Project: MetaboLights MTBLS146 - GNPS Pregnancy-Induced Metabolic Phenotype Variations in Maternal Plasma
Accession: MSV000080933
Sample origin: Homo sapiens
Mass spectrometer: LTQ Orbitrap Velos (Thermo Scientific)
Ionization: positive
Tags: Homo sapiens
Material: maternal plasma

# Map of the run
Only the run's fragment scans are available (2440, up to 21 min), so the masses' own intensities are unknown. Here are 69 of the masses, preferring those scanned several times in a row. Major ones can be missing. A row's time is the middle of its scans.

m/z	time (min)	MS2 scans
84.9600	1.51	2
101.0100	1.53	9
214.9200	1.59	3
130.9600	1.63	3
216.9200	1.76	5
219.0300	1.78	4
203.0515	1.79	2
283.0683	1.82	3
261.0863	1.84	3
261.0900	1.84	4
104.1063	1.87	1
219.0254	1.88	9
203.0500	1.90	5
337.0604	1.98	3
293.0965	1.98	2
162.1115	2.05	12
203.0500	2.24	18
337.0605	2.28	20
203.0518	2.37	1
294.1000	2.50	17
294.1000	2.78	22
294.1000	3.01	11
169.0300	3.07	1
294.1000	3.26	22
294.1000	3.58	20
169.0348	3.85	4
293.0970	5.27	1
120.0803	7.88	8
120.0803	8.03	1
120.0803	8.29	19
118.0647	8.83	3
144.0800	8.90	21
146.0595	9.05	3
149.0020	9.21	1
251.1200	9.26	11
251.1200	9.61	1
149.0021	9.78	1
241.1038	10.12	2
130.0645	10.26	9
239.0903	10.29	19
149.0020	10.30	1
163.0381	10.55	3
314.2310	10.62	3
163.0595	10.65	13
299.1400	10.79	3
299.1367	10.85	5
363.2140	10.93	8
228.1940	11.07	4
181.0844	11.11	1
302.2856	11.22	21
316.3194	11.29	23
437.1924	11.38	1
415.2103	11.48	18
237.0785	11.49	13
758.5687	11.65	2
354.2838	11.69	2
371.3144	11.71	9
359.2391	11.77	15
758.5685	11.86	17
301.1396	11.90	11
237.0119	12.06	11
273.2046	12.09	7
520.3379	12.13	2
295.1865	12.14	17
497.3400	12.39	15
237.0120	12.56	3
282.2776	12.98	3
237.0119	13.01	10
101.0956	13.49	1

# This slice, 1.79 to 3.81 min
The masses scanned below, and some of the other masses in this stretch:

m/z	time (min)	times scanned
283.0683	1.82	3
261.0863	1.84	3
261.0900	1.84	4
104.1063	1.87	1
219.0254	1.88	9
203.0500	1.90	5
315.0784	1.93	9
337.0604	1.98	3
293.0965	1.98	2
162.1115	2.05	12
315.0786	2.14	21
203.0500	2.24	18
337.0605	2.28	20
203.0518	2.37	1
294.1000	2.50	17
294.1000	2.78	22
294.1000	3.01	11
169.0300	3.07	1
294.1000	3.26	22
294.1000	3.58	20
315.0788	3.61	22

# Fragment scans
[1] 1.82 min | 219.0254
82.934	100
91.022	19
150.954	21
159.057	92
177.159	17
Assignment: Reads as inorganic or metal-containing ion. A better scan would help confirm this.

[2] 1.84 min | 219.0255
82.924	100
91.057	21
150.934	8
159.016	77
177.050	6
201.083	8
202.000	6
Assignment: Reads as inorganic or metal-containing ion. A better scan would help confirm this.

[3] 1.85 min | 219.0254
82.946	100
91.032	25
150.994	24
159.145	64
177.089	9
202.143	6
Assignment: Reads as inorganic or metal-containing ion. A better scan would help confirm this.

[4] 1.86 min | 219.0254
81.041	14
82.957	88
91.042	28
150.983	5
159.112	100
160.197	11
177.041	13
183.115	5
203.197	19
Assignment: Reads as inorganic or metal-containing ion. A better scan would help confirm this.

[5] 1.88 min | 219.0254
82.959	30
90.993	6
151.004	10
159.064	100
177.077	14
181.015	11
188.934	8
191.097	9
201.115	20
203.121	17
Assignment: Reads as inorganic or metal-containing ion. A better scan would help confirm this.

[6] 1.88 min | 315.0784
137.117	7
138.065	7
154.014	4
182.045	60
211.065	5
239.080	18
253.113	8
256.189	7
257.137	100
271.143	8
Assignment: Ion formula C10H16N2NaO8+; adduct and structure open. A better scan would help confirm this. Some main peaks are unassigned, so the spectrum may be mixed.

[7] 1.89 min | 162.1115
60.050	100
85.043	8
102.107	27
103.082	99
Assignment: Ion formula probably C7H16NO3+. A better scan would help confirm this. Some main peaks are unassigned, so the spectrum may be mixed.

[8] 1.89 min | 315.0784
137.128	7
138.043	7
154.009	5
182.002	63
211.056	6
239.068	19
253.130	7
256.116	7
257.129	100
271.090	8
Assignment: Ion formula probably C10H16N2NaO8+. A better scan would help confirm this. Some main peaks are unassigned, so the spectrum may be mixed.

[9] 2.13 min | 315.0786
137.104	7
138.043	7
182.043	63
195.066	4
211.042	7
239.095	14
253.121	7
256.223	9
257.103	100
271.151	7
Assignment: Ion formula probably C10H16N2NaO8+. A better scan would help confirm this. Some main peaks are unassigned, so the spectrum may be mixed.

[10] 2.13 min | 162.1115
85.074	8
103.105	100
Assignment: Ion formula probably C7H16NO3+. A better scan would help confirm this. Some main peaks are unassigned, so the spectrum may be mixed.

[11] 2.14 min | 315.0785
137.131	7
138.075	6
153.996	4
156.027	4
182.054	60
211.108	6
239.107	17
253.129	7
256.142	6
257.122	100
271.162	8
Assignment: Ion formula probably C10H16N2NaO8+. A better scan would help confirm this. Some main peaks are unassigned, so the spectrum may be mixed.

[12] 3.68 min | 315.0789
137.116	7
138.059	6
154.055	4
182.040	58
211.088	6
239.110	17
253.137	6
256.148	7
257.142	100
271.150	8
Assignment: Ion formula probably C10H16N2NaO8+. A better scan would help confirm this. Some main peaks are unassigned, so the spectrum may be mixed.

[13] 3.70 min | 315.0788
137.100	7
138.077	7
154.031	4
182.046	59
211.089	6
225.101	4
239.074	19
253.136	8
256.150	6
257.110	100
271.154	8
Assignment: Ion formula probably C10H16N2NaO8+. Some main peaks are unassigned, so the spectrum may be mixed.

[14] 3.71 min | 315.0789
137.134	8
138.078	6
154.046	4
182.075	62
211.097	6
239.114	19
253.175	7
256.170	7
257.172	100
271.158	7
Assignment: Ion formula probably C10H16N2NaO8+. A better scan would help confirm this. Some main peaks are unassigned, so the spectrum may be mixed.

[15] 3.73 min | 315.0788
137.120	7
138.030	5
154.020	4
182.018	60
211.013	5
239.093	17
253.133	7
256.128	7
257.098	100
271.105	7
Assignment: Ion formula probably C10H16N2NaO8+. A better scan would help confirm this. Some main peaks are unassigned, so the spectrum may be mixed.

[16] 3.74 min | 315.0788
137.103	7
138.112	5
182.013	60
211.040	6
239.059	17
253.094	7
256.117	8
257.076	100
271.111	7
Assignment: Likely EDTA, O=C(O)CN(CCN(CC(=O)O)CC(=O)O)CC(=O)O (C10H16N2O8, [M+Na]+). A better scan would help confirm this.
Structure candidates for C10H16N2O8 [M+Na]+, most likely first:
- EDTA, O=C(O)CN(CCN(CC(=O)O)CC(=O)O)CC(=O)O: 0.90
- something else: 0.10

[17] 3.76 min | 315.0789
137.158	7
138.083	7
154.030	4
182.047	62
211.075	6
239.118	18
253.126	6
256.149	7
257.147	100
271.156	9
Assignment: Ion formula C10H16N2NaO8+; adduct and structure open. A better scan would help confirm this. Some main peaks are unassigned, so the spectrum may be mixed.

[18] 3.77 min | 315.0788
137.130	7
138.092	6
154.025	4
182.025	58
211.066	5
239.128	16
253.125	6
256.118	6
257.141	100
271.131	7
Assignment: Ion formula C10H16N2NaO8+; adduct and structure open. A better scan would help confirm this. Some main peaks are unassigned, so the spectrum may be mixed.

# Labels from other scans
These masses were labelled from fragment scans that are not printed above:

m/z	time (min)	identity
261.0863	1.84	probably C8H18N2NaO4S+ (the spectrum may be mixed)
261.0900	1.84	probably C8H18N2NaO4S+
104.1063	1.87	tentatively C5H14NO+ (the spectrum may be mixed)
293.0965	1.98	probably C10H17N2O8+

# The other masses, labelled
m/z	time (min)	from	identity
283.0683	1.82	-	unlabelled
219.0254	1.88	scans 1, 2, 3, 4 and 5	probably an inorganic or metal-containing ion
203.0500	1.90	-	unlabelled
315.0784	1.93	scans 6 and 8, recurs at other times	probably C10H16N2NaO8+ (the spectrum may be mixed) (perhaps background, or a peak's tail)
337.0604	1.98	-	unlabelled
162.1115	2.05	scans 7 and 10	tentatively C7H16NO3+ (the spectrum may be mixed)
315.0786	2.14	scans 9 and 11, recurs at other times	tentatively C10H16N2NaO8+ (the spectrum may be mixed) (perhaps background, or a peak's tail)
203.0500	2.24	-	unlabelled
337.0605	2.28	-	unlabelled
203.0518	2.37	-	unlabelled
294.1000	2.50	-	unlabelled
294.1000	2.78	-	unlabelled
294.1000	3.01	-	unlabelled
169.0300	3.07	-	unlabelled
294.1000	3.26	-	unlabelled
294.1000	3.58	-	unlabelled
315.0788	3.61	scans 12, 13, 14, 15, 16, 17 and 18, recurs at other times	likely EDTA, C10H16N2O8 [M+Na]+, usually a lab contaminant (perhaps background, or a peak's tail)